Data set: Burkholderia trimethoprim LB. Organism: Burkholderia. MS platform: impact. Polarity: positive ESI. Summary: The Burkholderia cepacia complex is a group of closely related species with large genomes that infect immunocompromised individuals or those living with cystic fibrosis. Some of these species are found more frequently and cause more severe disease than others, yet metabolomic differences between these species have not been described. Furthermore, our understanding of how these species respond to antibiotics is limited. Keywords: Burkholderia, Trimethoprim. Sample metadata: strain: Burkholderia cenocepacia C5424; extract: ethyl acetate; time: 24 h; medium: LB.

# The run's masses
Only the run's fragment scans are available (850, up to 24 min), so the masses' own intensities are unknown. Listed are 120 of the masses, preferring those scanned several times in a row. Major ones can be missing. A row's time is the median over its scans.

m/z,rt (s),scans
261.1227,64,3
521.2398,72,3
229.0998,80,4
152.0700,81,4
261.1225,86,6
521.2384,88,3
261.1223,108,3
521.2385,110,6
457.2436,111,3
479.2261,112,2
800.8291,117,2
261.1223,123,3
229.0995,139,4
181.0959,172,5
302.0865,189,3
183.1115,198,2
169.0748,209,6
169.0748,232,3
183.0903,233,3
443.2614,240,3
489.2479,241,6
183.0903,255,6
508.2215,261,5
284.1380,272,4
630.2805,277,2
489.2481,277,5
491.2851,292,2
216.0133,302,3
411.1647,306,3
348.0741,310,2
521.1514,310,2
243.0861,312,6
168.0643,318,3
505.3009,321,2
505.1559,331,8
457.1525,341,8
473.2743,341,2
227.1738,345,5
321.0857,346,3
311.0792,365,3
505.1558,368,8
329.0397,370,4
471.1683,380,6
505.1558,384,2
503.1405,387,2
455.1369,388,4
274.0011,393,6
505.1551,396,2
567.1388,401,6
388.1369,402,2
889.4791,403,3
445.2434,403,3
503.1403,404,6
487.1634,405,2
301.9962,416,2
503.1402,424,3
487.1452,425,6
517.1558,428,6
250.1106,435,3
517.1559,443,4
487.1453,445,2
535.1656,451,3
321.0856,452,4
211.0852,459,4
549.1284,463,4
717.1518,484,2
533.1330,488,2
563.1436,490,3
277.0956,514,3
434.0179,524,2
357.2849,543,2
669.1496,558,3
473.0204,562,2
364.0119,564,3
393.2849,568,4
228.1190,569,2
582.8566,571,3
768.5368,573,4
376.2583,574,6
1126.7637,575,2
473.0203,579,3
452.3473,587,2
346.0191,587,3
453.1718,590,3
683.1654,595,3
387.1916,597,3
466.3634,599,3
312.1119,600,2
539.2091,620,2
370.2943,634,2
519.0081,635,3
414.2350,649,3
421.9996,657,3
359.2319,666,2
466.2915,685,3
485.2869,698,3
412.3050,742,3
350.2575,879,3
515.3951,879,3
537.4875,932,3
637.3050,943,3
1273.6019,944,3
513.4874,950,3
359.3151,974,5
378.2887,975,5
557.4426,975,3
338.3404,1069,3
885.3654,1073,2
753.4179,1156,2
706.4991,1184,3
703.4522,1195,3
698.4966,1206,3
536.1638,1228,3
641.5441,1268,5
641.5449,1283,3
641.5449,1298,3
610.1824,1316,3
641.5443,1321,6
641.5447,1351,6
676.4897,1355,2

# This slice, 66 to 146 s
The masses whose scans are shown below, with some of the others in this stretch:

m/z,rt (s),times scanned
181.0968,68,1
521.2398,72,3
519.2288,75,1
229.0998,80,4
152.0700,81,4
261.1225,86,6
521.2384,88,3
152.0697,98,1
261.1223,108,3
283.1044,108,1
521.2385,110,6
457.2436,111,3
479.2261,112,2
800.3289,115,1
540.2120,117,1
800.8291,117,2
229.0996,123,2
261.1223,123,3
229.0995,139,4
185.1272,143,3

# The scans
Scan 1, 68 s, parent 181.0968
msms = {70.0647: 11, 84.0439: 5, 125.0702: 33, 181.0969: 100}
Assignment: The ion is C9H13N2O2+. Possibly formed in the source.
Peak formulas, by exact mass: 70.0647 C4H8N+; 84.0439 C4H6NO+; 125.0702 C6H9N2O+; 181.0969 C9H13N2O2+ precursor

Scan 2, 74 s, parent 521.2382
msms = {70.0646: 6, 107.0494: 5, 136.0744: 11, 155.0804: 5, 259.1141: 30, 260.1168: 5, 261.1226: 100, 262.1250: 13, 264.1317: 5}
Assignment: The ion is C28H33N4O6+. Class: Carboxylic acids and derivatives.
Peak formulas, by exact mass: 70.0646 C4H8N+; 107.0494 C7H7O+; 136.0744 C8H10NO+; 155.0804 C7H11N2O2+; 261.1226 C14H17N2O3+; 264.1317 C13H18N3O3+

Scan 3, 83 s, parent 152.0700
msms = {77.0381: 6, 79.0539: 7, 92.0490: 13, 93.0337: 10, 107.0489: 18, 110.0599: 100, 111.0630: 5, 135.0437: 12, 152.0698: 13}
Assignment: C8H10NO2+; most likely C8H9NO2 as [M+H]+. No structure assigned.
Chance of each structure for C8H9NO2 [M+H]+: 1-(3-amino-4-hydroxyphenyl)ethanone, CC(=O)c1ccc(O)c(N)c1, p=26%; Acetaminophen, CC(=O)Nc1ccc(O)cc1, p=19%; 1-(3-amino-5-hydroxyphenyl)ethanone, CC(=O)c1cc(N)cc(O)c1, p=4%; other, p=51%
Peak formulas, by exact mass: 77.0381 C6H5+; 79.0539 C6H7+; 92.0490 C6H6N+; 93.0337 C6H5O+; 107.0489 C7H7O+; 110.0599 C6H8NO+; 135.0437 C8H7O2+; 152.0698 C8H10NO2+ precursor

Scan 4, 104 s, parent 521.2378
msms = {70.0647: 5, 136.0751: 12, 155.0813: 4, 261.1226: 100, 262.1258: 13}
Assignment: The ion is C28H33N4O6+. Class: Carboxylic acids and derivatives.
Peak formulas, by exact mass: 70.0647 C4H8N+; 136.0751 C8H10NO+; 155.0813 C7H11N2O2+; 261.1226 C14H17N2O3+

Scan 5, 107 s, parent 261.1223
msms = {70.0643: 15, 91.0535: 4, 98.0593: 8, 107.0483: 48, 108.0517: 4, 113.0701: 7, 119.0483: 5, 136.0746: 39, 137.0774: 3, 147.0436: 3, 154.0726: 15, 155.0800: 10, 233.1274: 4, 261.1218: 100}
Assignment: Neutral formula C14H16N2O3 ([M+H]+); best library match cyclo(tyrosyl-prolyl), SMILES O=C1C(Cc2ccc(O)cc2)N=C(O)C2CCCN12. Class: Organic acids and derivatives > Carboxylic acids and derivatives.
Peak formulas, by exact mass: 70.0643 C4H8N+ pyrrolinium (proline/pyrrolidine immonium); 91.0535 C7H7+ benzyl/tropylium; 98.0593 C5H8NO+; 107.0483 C7H7O+ hydroxybenzyl; 113.0701 C5H9N2O+; 119.0483 C8H7O+; 136.0746 C8H10NO+ tyrosine immonium; 147.0436 C9H7O2+; 155.0800 C7H11N2O2+; 233.1274 C13H17N2O2+; 261.1218 C14H17N2O3+ precursor

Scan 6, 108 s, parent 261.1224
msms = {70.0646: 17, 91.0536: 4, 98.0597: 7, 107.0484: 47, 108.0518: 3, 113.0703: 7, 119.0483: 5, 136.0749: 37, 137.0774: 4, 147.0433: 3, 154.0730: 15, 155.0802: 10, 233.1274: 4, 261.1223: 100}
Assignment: cyclo(tyrosyl-prolyl), C14H16N2O3, [M+H]+, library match (level 2). SMILES O=C1C(Cc2ccc(O)cc2)N=C(O)C2CCCN12. (Organic acids and derivatives / Carboxylic acids and derivatives).
Peak formulas, by exact mass: 70.0646 C4H8N+ pyrrolinium (proline/pyrrolidine immonium); 91.0536 C7H7+ benzyl/tropylium; 98.0597 C5H8NO+; 107.0484 C7H7O+ hydroxybenzyl; 113.0703 C5H9N2O+; 119.0483 C8H7O+; 136.0749 C8H10NO+ tyrosine immonium; 147.0433 C9H7O2+; 155.0802 C7H11N2O2+; 233.1274 C13H17N2O2+; 261.1223 C14H17N2O3+ precursor

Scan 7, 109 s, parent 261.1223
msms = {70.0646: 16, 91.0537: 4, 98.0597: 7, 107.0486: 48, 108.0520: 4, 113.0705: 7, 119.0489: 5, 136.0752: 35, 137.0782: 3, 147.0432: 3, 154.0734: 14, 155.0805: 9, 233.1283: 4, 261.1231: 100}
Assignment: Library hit: cyclo(tyrosyl-prolyl); C14H16N2O3; [M+H]+; Oc1ccc(CC2N=C(O)C3CCCN3C2=O)cc1. Belongs to Organic acids and derivatives / Carboxylic acids and derivatives.
Peak formulas, by exact mass: 70.0646 C4H8N+ pyrrolinium (proline/pyrrolidine immonium); 91.0537 C7H7+ benzyl/tropylium; 98.0597 C5H8NO+; 107.0486 C7H7O+ hydroxybenzyl; 113.0705 C5H9N2O+; 119.0489 C8H7O+; 136.0752 C8H10NO+ tyrosine immonium; 147.0432 C9H7O2+; 155.0805 C7H11N2O2+; 233.1283 C13H17N2O2+; 261.1231 C14H17N2O3+ precursor

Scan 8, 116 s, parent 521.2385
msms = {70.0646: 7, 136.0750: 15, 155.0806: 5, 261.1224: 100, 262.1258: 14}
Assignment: Comes out with scan 5, and together they fit one molecule, C14H16N2O3, as [M+H]+ there and [2M+H]+ here. The ion is then C28H33N4O6+.
Peak formulas, by exact mass: 70.0646 C4H8N+; 136.0750 C8H10NO+; 155.0806 C7H11N2O2+; 261.1224 C14H17N2O3+

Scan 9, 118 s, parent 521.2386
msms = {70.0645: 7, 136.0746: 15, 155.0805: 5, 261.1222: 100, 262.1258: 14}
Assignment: Appears at about the same time as scan 5, and together they fit one molecule, C14H16N2O3, as [M+H]+ there and [2M+H]+ here. That would make the ion C28H33N4O6+.
Peak formulas, by exact mass: 70.0645 C4H8N+; 136.0746 C8H10NO+; 155.0805 C7H11N2O2+; 261.1222 C14H17N2O3+

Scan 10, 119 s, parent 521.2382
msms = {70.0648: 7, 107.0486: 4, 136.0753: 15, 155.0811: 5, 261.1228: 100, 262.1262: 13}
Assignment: This mass peaks at the same time as that of scan 5, and together they fit one molecule, C14H16N2O3, as [M+H]+ there and [2M+H]+ here. So this ion is probably C28H33N4O6+.
Peak formulas, by exact mass: 70.0648 C4H8N+; 107.0486 C7H7O+; 136.0753 C8H10NO+; 155.0811 C7H11N2O2+; 261.1228 C14H17N2O3+

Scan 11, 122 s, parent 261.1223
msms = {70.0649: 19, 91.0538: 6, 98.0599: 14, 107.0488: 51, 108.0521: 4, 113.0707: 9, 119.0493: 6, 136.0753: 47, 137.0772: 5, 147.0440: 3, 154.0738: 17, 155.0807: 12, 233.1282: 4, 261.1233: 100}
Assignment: C14H16N2O3, seen as [M+H]+. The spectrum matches cyclo(tyrosyl-prolyl), O=C1C(Cc2ccc(O)cc2)N=C(O)C2CCCN12 (MSI level 2). Belongs to Carboxylic acids and derivatives.
Peak formulas, by exact mass: 70.0649 C4H8N+ pyrrolinium (proline/pyrrolidine immonium); 91.0538 C7H7+ benzyl/tropylium; 98.0599 C5H8NO+; 107.0488 C7H7O+ hydroxybenzyl; 113.0707 C5H9N2O+; 119.0493 C8H7O+; 136.0753 C8H10NO+ tyrosine immonium; 147.0440 C9H7O2+; 155.0807 C7H11N2O2+; 233.1282 C13H17N2O2+

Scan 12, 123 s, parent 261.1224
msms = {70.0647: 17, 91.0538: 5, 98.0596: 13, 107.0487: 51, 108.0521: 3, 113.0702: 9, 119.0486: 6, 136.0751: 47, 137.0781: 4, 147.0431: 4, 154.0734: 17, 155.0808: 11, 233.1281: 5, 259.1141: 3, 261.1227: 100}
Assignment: Level 2: cyclo(tyrosyl-prolyl) | C14H16N2O3 | [M+H]+ | O=C1C(Cc2ccc(O)cc2)N=C(O)C2CCCN12. Class: Organic acids and derivatives / Carboxylic acids and derivatives.
Peak formulas, by exact mass: 70.0647 C4H8N+ pyrrolinium (proline/pyrrolidine immonium); 91.0538 C7H7+ benzyl/tropylium; 98.0596 C5H8NO+; 107.0487 C7H7O+ hydroxybenzyl; 113.0702 C5H9N2O+; 119.0486 C8H7O+; 136.0751 C8H10NO+ tyrosine immonium; 147.0431 C9H7O2+; 155.0808 C7H11N2O2+; 233.1281 C13H17N2O2+; 261.1227 C14H17N2O3+ precursor

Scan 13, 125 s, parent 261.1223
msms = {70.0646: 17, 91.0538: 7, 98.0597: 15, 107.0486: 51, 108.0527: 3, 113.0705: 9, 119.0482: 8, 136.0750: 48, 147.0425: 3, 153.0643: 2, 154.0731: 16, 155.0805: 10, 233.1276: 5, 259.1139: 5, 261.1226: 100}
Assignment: [M+H]+ of cyclo(tyrosyl-prolyl) (C14H16N2O3); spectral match. O=C1C(Cc2ccc(O)cc2)N=C(O)C2CCCN12. (Organic acids and derivatives / Carboxylic acids and derivatives).
Peak formulas, by exact mass: 70.0646 C4H8N+ pyrrolinium (proline/pyrrolidine immonium); 91.0538 C7H7+ benzyl/tropylium; 98.0597 C5H8NO+; 107.0486 C7H7O+ hydroxybenzyl; 113.0705 C5H9N2O+; 119.0482 C8H7O+; 136.0750 C8H10NO+ tyrosine immonium; 147.0425 C9H7O2+; 153.0643 C7H9N2O2+; 155.0805 C7H11N2O2+; 233.1276 C13H17N2O2+; 261.1226 C14H17N2O3+ precursor

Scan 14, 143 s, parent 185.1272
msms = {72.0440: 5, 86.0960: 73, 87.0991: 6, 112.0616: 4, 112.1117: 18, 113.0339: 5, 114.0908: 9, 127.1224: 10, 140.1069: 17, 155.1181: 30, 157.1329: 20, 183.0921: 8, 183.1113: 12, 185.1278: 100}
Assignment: C9H17N2O2+; most likely C9H16N2O2 as [M+H]+. No structure assigned. Class: Carboxylic acids and derivatives.
Chance of each structure for C9H16N2O2 [M+H]+: 3-methyl-6-(2-methylpropyl)piperazine-2,5-dione, CC(C)CC1NC(=O)C(C)NC1=O, p=26%; 3-[(2S)-Butan-2-yl]-6-methylpiperazine-2,5-dione, CCC(C)C1NC(=O)C(C)NC1=O, p=9%; other, p=65%
Peak formulas, by exact mass: 72.0440 C3H6NO+; 86.0960 C5H12N+; 112.1117 C7H14N+; 113.0339 C4H5N2O2+; 114.0908 C6H12NO+; 127.1224 C7H15N2+; 140.1069 C8H14NO+; 155.1181 C8H15N2O+; 157.1329 C8H17N2O+; 185.1278 C9H17N2O2+ precursor

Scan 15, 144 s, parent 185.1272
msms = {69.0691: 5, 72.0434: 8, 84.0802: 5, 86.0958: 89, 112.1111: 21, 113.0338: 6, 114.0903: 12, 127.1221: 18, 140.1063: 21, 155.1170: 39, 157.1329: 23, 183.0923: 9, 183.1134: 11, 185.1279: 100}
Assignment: C9H17N2O2+; most likely C9H16N2O2 as [M+H]+. No structure assigned. Class: Carboxylic acids and derivatives.
Chance of each structure for C9H16N2O2 [M+H]+: 3-methyl-6-(2-methylpropyl)piperazine-2,5-dione, CC(C)CC1NC(=O)C(C)NC1=O, p=26%; 3-[(2S)-Butan-2-yl]-6-methylpiperazine-2,5-dione, CCC(C)C1NC(=O)C(C)NC1=O, p=9%; other, p=65%
Peak formulas, by exact mass: 69.0691 C5H9+; 72.0434 C3H6NO+; 84.0802 C5H10N+; 86.0958 C5H12N+; 112.1111 C7H14N+; 113.0338 C4H5N2O2+; 114.0903 C6H12NO+; 127.1221 C7H15N2+; 140.1063 C8H14NO+; 155.1170 C8H15N2O+; 157.1329 C8H17N2O+; 185.1279 C9H17N2O2+ precursor

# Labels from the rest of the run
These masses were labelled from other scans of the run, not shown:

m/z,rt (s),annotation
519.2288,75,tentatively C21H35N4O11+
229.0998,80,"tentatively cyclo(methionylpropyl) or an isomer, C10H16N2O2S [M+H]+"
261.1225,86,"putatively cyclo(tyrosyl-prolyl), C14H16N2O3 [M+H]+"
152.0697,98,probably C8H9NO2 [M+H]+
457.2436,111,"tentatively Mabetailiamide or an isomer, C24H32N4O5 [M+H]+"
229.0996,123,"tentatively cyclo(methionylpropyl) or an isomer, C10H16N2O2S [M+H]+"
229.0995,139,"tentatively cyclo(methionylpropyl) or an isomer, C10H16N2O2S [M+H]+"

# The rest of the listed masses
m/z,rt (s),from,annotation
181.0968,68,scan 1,C9H13N2O2+
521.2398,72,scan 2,C28H33N4O6+
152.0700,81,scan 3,probably C8H9NO2 [M+H]+
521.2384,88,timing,probably [2M+H]+ of the molecule that gives 261.1225 (putatively cyclo(tyrosyl-prolyl))
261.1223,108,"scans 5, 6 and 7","putatively cyclo(tyrosyl-prolyl), C14H16N2O3 [M+H]+"
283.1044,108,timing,probably [M+Na]+ of the molecule that gives 261.1223 (putatively cyclo(tyrosyl-prolyl))
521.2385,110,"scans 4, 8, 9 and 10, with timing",probably [2M+H]+ of the molecule that gives 261.1223 (putatively cyclo(tyrosyl-prolyl))
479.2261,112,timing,probably [M+Na]+ of the molecule that gives 457.2436 (tentatively Mabetailiamide or an isomer)
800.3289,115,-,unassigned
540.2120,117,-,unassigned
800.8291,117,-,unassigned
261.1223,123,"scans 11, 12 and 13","putatively cyclo(tyrosyl-prolyl), C14H16N2O3 [M+H]+"
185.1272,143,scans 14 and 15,probably C9H16N2O2 [M+H]+

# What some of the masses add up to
- At 86 s, 2 masses probably come from one molecule, putatively cyclo(tyrosyl-prolyl) (C14H16N2O3): 261.1225 [M+H]+ and 521.2384 [2M+H]+.
- At 108 s, 3 masses probably come from one molecule, putatively cyclo(tyrosyl-prolyl) (C14H16N2O3): 261.1223 [M+H]+, 283.1044 [M+Na]+ and 521.2385 [2M+H]+.
- At 111 s, 2 masses probably come from one molecule, tentatively Mabetailiamide or an isomer (C24H32N4O5): 457.2436 [M+H]+ and 479.2261 [M+Na]+.